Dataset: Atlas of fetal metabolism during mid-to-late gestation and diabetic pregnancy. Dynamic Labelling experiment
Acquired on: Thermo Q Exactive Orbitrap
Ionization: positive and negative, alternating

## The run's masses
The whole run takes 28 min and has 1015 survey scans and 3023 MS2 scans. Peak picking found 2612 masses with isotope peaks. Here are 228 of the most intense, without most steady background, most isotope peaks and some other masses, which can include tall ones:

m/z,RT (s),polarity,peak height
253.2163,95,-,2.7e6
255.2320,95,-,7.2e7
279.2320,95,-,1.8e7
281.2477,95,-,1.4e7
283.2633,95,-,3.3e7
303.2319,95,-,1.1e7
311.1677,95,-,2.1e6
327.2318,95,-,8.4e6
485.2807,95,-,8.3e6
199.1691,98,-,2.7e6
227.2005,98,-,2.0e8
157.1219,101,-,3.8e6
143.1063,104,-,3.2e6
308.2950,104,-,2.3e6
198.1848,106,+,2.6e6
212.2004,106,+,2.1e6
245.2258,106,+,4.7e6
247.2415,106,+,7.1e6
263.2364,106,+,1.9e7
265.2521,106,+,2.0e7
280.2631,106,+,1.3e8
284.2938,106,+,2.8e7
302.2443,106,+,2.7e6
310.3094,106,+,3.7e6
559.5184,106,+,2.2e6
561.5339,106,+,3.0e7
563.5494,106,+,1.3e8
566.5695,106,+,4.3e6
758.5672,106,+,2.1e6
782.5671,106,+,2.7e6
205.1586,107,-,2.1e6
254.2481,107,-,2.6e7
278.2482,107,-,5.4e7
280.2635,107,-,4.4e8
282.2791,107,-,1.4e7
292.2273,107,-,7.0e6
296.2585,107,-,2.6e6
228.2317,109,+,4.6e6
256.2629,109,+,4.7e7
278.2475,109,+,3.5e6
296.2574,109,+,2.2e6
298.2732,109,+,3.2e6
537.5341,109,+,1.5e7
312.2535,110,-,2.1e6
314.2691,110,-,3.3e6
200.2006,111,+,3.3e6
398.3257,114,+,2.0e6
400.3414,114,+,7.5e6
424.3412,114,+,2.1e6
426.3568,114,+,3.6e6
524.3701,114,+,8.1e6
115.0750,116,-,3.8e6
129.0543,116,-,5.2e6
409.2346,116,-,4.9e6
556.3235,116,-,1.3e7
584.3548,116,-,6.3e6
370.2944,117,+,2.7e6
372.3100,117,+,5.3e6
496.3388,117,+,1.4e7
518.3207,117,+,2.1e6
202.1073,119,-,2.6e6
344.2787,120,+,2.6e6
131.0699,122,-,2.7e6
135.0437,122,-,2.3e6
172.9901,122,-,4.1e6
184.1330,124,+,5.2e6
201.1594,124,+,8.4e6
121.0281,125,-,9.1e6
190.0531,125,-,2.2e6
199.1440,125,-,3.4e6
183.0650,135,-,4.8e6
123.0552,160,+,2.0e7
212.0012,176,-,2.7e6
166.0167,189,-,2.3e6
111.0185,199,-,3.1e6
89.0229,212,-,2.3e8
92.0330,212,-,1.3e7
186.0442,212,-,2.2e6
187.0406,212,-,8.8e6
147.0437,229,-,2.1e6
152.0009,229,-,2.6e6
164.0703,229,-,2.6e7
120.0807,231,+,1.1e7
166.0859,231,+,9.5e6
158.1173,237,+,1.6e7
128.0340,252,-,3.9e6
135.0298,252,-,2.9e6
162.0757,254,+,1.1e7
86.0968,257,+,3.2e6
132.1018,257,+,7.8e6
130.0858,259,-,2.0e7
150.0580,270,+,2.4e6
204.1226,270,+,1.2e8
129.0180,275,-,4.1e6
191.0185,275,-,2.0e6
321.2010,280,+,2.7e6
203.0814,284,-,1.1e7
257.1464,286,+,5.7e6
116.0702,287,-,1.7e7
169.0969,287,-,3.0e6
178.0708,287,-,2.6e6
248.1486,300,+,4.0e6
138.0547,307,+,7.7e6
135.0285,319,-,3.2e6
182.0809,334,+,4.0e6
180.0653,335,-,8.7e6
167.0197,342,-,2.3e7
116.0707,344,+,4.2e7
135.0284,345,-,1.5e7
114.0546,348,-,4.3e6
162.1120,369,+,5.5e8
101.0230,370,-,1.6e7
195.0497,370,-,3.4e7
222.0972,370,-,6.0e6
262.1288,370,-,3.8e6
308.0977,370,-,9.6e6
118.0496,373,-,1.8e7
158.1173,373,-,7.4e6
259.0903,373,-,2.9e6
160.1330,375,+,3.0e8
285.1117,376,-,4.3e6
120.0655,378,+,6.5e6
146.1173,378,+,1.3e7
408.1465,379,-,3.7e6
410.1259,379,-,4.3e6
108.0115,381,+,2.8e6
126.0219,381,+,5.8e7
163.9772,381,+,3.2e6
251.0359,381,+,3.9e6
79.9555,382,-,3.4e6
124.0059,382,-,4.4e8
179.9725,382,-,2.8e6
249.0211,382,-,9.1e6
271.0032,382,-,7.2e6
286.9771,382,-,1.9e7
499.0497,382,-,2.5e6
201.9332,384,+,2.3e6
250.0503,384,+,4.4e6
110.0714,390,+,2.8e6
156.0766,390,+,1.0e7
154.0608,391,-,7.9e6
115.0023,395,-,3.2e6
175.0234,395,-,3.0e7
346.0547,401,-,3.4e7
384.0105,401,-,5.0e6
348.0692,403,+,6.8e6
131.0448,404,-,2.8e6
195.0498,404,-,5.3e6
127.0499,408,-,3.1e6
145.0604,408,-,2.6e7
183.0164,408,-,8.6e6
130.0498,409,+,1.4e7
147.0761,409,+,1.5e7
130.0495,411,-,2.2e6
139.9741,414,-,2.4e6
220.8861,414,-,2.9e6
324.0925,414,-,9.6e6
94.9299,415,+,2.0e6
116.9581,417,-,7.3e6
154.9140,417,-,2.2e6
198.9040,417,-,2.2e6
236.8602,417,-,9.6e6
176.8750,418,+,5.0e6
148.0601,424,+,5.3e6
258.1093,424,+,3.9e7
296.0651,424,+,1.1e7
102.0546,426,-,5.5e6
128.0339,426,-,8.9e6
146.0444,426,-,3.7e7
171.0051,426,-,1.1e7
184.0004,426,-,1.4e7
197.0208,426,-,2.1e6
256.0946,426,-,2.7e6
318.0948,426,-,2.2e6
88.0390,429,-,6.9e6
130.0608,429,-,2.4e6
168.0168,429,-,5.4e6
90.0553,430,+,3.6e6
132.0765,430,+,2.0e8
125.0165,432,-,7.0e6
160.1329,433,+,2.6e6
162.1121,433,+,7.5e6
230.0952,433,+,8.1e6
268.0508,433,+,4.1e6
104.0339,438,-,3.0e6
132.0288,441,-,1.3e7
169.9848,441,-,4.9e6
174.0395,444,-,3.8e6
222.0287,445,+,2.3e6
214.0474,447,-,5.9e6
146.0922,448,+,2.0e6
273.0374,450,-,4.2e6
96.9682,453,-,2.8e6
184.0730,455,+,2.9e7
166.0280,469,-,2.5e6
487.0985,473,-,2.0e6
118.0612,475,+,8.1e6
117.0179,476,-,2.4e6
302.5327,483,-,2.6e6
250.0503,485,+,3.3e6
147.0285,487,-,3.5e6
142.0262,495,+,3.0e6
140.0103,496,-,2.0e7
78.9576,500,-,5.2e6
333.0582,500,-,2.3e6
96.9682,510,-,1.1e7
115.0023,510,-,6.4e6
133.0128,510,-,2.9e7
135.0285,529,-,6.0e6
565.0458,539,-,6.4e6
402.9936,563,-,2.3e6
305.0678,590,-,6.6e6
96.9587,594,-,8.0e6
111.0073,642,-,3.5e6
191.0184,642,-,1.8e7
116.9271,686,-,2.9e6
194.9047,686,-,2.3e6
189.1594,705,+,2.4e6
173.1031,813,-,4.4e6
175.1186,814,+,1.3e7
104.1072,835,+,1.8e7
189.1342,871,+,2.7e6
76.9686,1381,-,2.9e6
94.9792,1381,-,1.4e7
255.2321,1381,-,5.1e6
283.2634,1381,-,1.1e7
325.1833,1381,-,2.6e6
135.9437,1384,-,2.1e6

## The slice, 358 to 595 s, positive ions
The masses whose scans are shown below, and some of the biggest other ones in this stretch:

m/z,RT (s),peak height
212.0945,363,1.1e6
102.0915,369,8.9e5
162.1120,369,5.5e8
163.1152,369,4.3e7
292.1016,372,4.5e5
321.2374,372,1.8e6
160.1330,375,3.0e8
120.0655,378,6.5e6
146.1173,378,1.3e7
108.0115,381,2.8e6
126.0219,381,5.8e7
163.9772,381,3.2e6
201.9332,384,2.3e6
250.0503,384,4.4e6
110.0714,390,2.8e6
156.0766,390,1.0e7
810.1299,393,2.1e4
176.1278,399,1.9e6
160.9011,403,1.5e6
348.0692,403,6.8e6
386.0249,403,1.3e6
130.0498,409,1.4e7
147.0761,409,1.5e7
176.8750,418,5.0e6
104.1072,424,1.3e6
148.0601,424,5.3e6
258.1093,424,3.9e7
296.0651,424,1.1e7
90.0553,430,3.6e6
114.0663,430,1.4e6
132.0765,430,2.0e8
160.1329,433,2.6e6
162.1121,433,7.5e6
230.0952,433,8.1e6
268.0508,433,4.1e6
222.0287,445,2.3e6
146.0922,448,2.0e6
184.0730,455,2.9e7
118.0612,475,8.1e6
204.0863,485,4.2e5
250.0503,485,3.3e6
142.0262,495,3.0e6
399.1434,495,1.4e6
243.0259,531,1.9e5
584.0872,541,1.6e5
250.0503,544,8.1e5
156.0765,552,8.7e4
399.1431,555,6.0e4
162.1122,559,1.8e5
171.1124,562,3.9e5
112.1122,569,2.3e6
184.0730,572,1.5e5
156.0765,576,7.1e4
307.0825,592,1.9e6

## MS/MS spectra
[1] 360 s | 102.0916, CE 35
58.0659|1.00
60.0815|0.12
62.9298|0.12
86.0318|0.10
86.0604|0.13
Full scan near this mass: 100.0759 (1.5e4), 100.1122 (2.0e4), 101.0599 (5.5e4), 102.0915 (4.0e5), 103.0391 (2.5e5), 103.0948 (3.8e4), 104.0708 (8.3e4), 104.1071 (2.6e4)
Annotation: Tentative composition C5H12NO+. May be an in-source fragment. Estimated probability 0.88.
Peak formulas, by exact mass:
- m/z 58.0659 C3H8N+ (C2H4O lost)
- m/z 60.0815 C3H10N+ (C2H2O lost)
- m/z 86.0604 C4H8NO+ (CH4 lost)

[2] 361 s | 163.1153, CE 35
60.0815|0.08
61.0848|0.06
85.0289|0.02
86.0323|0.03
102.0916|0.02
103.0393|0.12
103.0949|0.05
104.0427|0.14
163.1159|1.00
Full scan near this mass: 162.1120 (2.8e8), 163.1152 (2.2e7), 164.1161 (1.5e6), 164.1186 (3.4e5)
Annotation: The ion is C7H16NO3+. The selected precursor is its M+1 isotope peak.

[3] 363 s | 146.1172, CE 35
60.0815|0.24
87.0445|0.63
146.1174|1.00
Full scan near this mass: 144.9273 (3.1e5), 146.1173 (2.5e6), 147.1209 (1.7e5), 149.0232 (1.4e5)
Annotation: Tentatively Deoxycarnitine, C[N+](C)(C)CCCC(=O)O (C7H16NO2, [M]+). Estimated probability 0.67.
Structure candidates for C7H16NO2 [M]+, most likely first:
- Deoxycarnitine, C[N+](C)(C)CCCC(=O)O: 67%
- Acetylcholine, CC(=O)OCC[N+](C)(C)C: 16%
- other: 17%
Peak formulas, by exact mass:
- m/z 60.0815 C3H10N+ (C4H6O2 lost)
- m/z 87.0445 C4H7O2+ (C3H9N lost)
- m/z 146.1174 precursor

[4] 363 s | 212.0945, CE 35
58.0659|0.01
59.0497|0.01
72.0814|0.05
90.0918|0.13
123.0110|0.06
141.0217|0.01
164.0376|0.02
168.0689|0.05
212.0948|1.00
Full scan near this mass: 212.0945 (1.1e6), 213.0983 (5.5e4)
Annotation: The ion is C7H18NO4S+. Estimated probability 1.00. Class: Organic sulfonic acids and derivatives.
Peak formulas, by exact mass:
- m/z 58.0659 C3H8N+
- m/z 59.0497 C3H7O+
- m/z 72.0814 C4H10N+
- m/z 90.0918 C4H12NO+
- m/z 123.0110 C3H7O3S+ (C4H11NO lost)
- m/z 141.0217 C3H9O4S+ (C4H9N lost)
- m/z 164.0376 C5H10NO3S+
- m/z 168.0689 C5H14NO3S+ (C2H4O lost)
- m/z 212.0948 precursor

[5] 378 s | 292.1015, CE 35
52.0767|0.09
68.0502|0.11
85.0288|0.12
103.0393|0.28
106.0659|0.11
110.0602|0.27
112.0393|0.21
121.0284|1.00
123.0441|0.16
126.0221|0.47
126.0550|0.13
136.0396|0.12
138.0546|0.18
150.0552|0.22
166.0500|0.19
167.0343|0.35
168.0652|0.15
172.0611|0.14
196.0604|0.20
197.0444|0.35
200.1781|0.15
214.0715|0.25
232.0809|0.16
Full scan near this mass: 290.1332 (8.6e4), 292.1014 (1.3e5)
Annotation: The ion is C11H18NO8+. Estimated probability 1.00.
Peak formulas, by exact mass:
- m/z 68.0502 C4H6N+
- m/z 85.0288 C4H5O2+
- m/z 103.0393 C4H7O3+
- m/z 106.0659 C7H8N+
- m/z 110.0602 C6H8NO+
- m/z 112.0393 C5H6NO2+
- m/z 121.0284 C7H5O2+
- m/z 123.0441 C7H7O2+
- m/z 126.0550 C6H8NO2+
- m/z 136.0396 C7H6NO2+
- m/z 138.0546 C7H8NO2+
- m/z 150.0552 C8H8NO2+
- m/z 166.0500 C8H8NO3+
- m/z 167.0343 C8H7O4+
- m/z 168.0652 C8H10NO3+
- m/z 172.0611 C7H10NO4+
- m/z 196.0604 C9H10NO4+
- m/z 197.0444 C9H9O5+
- m/z 214.0715 C9H12NO5+ (C2H6O3 lost)
- m/z 232.0809 C9H14NO6+ (C2H4O2 lost)

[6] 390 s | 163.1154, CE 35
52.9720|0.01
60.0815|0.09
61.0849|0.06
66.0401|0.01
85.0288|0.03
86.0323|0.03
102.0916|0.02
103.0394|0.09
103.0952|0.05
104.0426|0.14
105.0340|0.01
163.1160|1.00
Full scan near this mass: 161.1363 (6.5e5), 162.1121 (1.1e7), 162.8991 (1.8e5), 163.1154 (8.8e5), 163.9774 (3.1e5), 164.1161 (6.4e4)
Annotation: The ion is C7H16NO3+. The selected precursor is its M+1 isotope peak.

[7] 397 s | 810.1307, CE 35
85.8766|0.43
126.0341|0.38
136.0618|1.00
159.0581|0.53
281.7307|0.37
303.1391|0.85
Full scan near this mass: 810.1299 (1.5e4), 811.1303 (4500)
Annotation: Acetyl-CoA, CC(=O)SCCNC(=O)CCNC(=O)C(O)C(C)(C)COP(=O)(O)OP(=O)(O)OCC1OC(n2cnc3c(N)ncnc32)C(O)C1OP(=O)(O)O or a close isomer (C23H38N7O17P3S, [M+H]+). Estimated probability 0.94. Class: Fatty Acyls.
Structure candidates for C23H38N7O17P3S [M+H]+, most likely first:
- Acetyl-CoA, CC(=O)SCCNC(=O)CCNC(=O)C(O)C(C)(C)COP(=O)(O)OP(=O)(O)OCC1OC(n2cnc3c(N)ncnc32)C(O)C1OP(=O)(O)O: 45%
- CC(=O)SCCNC(=O)CCNC(=O)C(O)C(C)(C)COP(=O)(O)OP(=O)(O)OCC1OC(n2cnc3c(N)ncnc32)C(OP(=O)(O)O)C1O: 4%
- CC(C)(COP(=O)(O)OP(=O)(O)OCC1OC(n2cnc3c(N)ncnc32)C(O)C1OP(=O)(O)O)C(O)C(=O)NCCC(=O)NCCSCC=O: 3%
- other: 48%
Peak formulas, by exact mass:
- m/z 136.0618 C5H6N5+

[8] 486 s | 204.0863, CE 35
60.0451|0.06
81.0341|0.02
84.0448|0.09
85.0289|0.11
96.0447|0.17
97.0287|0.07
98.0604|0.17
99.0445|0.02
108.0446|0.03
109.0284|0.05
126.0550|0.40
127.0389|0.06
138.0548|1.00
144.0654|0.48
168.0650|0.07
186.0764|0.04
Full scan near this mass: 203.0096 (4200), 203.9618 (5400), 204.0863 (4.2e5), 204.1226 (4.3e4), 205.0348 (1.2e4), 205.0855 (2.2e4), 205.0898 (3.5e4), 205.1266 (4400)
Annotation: The ion is C8H14NO5+. Estimated probability 1.00.
Peak formulas, by exact mass:
- m/z 60.0451 C2H6NO+
- m/z 84.0448 C4H6NO+
- m/z 85.0289 C4H5O2+
- m/z 96.0447 C5H6NO+
- m/z 97.0287 C5H5O2+
- m/z 98.0604 C5H8NO+
- m/z 109.0284 C6H5O2+
- m/z 126.0550 C6H8NO2+ (C2H6O3 lost)
- m/z 127.0389 C6H7O3+ (C2H7NO2 lost)
- m/z 138.0548 C7H8NO2+
- m/z 144.0654 C6H10NO3+ (C2H4O2 lost)
- m/z 168.0650 C8H10NO3+ (2 H2O lost)

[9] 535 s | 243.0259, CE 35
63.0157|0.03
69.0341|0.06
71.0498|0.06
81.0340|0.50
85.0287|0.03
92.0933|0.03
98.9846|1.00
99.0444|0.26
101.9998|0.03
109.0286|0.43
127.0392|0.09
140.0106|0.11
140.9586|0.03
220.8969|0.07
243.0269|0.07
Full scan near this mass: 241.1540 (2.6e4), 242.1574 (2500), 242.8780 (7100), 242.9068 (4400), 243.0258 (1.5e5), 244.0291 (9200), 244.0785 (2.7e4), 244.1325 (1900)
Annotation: The ion is C6H12O8P+. Estimated probability 1.00.
Peak formulas, by exact mass:
- m/z 69.0341 C4H5O+
- m/z 71.0498 C4H7O+
- m/z 81.0340 C5H5O+
- m/z 98.9846 H4O4P+
- m/z 99.0444 C5H7O2+
- m/z 109.0286 C6H5O2+
- m/z 127.0392 C6H7O3+
- m/z 140.0106 C6H4O4+•
- m/z 243.0269 precursor

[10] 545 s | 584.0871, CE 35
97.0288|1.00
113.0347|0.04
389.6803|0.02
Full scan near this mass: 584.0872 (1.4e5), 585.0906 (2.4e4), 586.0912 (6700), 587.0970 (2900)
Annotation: Ion C15H28N3O17P2+, likely [M+NH4]+ of C15H24N2O17P2; structure open. Estimated probability 0.94.
Peak formulas, by exact mass:
- m/z 97.0288 C5H5O2+

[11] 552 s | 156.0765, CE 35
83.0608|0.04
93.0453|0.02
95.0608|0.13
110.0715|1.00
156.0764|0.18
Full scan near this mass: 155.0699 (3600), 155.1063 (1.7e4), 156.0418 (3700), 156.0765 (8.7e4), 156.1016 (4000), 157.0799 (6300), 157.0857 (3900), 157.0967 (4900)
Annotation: Best structure, with high confidence: histidine, NC(Cc1c[nH]cn1)C(=O)O (C6H9N3O2, [M+H]+). Estimated probability 0.91.
Structure candidates for C6H9N3O2 [M+H]+, most likely first:
- histidine, NC(Cc1c[nH]cn1)C(=O)O: 91%
- other: 9%
Peak formulas, by exact mass:
- m/z 83.0608 C4H7N2+ (piece *Cc1c[nH]cn1)
- m/z 95.0608 C5H7N2+ (CH3NO2 lost)
- m/z 110.0715 C5H8N3+ histidine immonium
- m/z 156.0764 precursor

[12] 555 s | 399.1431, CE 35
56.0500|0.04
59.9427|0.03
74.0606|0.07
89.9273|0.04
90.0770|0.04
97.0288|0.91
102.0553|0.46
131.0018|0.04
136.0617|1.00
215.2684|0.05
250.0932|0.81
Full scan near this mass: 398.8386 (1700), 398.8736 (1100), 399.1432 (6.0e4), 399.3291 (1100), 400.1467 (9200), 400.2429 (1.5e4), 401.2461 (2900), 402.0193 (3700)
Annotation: Level 2: S-adenosyl-L-methionine | C15H22N6O5S | [M+H]+ | C[S+](CCC(N)C(=O)[O-])CC1OC(n2cnc3c(N)ncnc32)C(O)C1O.
Peak formulas, by exact mass:
- m/z 56.0500 C3H6N+
- m/z 74.0606 C3H8NO+
- m/z 97.0288 C5H5O2+
- m/z 102.0553 C4H8NO2+
- m/z 136.0617 C5H6N5+ protonated adenine
- m/z 250.0932 C10H12N5O3+ (piece *CC1OC(n2cnc3c(N)ncnc32)C(O)C1O)

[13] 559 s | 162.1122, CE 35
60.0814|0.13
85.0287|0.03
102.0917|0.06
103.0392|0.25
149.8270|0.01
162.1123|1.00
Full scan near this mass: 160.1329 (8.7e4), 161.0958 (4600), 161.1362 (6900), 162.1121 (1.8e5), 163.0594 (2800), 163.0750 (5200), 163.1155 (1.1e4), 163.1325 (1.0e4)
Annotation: The ion is C7H16NO3+. Estimated probability 1.00.
Peak formulas, by exact mass:
- m/z 60.0814 C3H10N+
- m/z 85.0287 C4H5O2+
- m/z 102.0917 C5H12NO+ (C2H4O2 lost)
- m/z 103.0392 C4H7O3+ (C3H9N lost)
- m/z 162.1123 precursor

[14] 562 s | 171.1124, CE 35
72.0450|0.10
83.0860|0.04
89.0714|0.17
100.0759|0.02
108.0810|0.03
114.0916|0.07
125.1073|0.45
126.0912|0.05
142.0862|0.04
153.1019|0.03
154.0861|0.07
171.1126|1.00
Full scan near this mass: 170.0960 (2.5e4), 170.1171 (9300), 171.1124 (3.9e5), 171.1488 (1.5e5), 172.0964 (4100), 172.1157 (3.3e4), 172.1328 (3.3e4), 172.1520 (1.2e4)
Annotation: The ion is C8H15N2O2+. Estimated probability 0.99.
Peak formulas, by exact mass:
- m/z 72.0450 C3H6NO+ (C5H9NO lost)
- m/z 83.0860 C6H11+ (C2H4N2O2 lost)
- m/z 89.0714 C3H9N2O+ (C5H6O lost)
- m/z 100.0759 C5H10NO+ (C3H5NO lost)
- m/z 108.0810 C7H10N+ (CH5NO2 lost)
- m/z 114.0916 C6H12NO+ (C2H3NO lost)
- m/z 125.1073 C7H13N2+ (CH2O2 lost)
- m/z 126.0912 C7H12NO+ (CH3NO lost)
- m/z 142.0862 C7H12NO2+ (CH3N lost)
- m/z 153.1019 C8H13N2O+ (H2O lost)
- m/z 154.0861 C8H12NO2+ (NH3 lost)
- m/z 171.1126 precursor

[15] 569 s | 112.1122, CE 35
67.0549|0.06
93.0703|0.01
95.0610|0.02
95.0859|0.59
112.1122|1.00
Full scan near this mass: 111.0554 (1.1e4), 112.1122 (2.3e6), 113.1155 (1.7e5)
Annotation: The ion is C7H14N+. Estimated probability 1.00.
Peak formulas, by exact mass:
- m/z 67.0549 C5H7+ (C2H7N lost)
- m/z 95.0859 C7H11+ (NH3 lost)
- m/z 112.1122 precursor

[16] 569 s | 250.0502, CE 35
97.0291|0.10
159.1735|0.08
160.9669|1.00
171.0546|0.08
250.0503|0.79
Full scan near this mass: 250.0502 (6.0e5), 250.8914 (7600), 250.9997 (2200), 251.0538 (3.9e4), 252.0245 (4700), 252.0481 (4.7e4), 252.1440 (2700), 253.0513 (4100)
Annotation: The ion is C7H17KNO4S+. This ion alone may not settle the call. Estimated probability 0.96.
Peak formulas, by exact mass:
- m/z 97.0291 C5H5O2+
- m/z 160.9669 C3H6KO3S+ (C4H11NO lost)
- m/z 250.0503 precursor

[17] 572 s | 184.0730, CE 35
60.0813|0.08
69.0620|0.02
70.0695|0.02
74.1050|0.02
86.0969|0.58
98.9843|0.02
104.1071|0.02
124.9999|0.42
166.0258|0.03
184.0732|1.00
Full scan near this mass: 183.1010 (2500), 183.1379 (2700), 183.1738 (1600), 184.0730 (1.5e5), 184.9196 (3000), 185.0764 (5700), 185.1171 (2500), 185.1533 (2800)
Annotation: The ion is C5H15NO4P+. Estimated probability 1.00.
Peak formulas, by exact mass:
- m/z 60.0813 C3H10N+
- m/z 86.0969 C5H12N+ (H3PO4 lost)
- m/z 124.9999 C2H6O4P+ (C3H9N lost)
- m/z 184.0732 precursor

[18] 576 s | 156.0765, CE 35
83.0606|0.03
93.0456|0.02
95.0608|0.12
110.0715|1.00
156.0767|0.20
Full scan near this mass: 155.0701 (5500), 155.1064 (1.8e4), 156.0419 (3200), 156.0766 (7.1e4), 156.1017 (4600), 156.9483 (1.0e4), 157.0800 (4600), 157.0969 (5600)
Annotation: Best structure, with high confidence: histidine, NC(Cc1c[nH]cn1)C(=O)O (C6H9N3O2, [M+H]+). Estimated probability 0.91. Class: Carboxylic acids and derivatives.
Structure candidates for C6H9N3O2 [M+H]+, most likely first:
- histidine, NC(Cc1c[nH]cn1)C(=O)O: 91%
- other: 9%
Peak formulas, by exact mass:
- m/z 95.0608 C5H7N2+ (CH3NO2 lost)
- m/z 110.0715 C5H8N3+ histidine immonium
- m/z 156.0767 precursor

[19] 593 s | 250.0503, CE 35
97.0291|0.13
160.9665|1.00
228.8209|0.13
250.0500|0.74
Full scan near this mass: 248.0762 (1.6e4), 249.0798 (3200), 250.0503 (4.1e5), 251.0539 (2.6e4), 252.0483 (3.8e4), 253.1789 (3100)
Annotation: The ion is C7H17KNO4S+. This ion alone may not settle the call. Estimated probability 0.97.
Peak formulas, by exact mass:
- m/z 97.0291 C5H5O2+
- m/z 160.9665 C3H6KO3S+ (C4H11NO lost)
- m/z 250.0500 precursor

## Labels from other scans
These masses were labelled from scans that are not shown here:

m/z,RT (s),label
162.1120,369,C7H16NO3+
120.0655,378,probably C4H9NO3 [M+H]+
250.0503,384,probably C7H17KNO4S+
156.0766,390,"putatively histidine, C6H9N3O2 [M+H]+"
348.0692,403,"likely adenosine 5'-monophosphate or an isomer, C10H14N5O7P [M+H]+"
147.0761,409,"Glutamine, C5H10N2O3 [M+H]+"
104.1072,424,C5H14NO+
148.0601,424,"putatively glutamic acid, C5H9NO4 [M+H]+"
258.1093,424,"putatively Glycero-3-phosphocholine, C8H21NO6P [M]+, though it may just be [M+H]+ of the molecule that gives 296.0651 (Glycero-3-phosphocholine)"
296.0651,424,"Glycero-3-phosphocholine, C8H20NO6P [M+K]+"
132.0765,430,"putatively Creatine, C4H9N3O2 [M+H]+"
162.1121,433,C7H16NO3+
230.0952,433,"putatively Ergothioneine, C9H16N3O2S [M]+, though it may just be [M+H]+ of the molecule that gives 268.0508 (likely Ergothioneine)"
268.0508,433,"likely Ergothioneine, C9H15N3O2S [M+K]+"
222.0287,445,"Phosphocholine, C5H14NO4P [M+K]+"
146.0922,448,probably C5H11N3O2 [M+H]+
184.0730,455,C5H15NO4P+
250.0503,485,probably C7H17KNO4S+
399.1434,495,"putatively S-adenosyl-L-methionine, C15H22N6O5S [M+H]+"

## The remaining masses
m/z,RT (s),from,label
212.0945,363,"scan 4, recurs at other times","C7H18NO4S+ (perhaps background, or a peak's tail)"
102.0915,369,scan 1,tentatively C5H12NO+
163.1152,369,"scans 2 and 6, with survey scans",probably an isotope peak of 162.1120
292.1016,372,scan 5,C11H18NO8+
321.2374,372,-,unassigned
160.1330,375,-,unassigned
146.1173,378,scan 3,"tentatively Deoxycarnitine, C7H16NO2 [M]+"
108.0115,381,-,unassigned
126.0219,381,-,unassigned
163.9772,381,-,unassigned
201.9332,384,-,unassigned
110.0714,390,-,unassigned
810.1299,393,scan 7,"Acetyl-CoA or an isomer, C23H38N7O17P3S [M+H]+"
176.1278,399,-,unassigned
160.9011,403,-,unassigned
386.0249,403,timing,probably [M+K]+ of the molecule that gives 348.0692 (likely adenosine 5'-monophosphate or an isomer)
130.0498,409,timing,probably [M+H-NH3]+ of the molecule that gives 147.0761 (Glutamine)
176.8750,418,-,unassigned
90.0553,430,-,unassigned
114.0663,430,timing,probably [M+H-H2O]+ of the molecule that gives 132.0765 (putatively Creatine)
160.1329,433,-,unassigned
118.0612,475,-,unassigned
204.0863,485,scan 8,C8H14NO5+
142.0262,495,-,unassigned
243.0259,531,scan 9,C6H12O8P+
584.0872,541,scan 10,probably C15H24N2O17P2 [M+NH4]+
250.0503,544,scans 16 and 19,probably C7H17KNO4S+
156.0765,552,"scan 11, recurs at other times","histidine, C6H9N3O2 [M+H]+ (perhaps background, or a peak's tail)"
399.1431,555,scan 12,"putatively S-adenosyl-L-methionine, C15H22N6O5S [M+H]+"
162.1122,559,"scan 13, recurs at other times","C7H16NO3+ (perhaps background, or a peak's tail)"
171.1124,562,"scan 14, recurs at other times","C8H15N2O2+ (perhaps background, or a peak's tail)"
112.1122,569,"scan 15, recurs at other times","C7H14N+ (perhaps background, or a peak's tail)"
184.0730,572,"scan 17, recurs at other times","C5H15NO4P+ (perhaps background, or a peak's tail)"
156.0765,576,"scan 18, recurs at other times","histidine, C6H9N3O2 [M+H]+ (perhaps background, or a peak's tail)"
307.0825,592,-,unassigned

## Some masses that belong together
- At 403 s, 2 masses probably come from one molecule, likely adenosine 5'-monophosphate or an isomer (C10H14N5O7P): 348.0692 [M+H]+ and 386.0249 [M+K]+.
- At 409 s, 2 masses probably come from one molecule, Glutamine (C5H10N2O3): 147.0761 [M+H]+ and 130.0498 [M+H-NH3]+.
- At 430 s, 2 masses probably come from one molecule, putatively Creatine (C4H9N3O2): 132.0765 [M+H]+ and 114.0663 [M+H-H2O]+.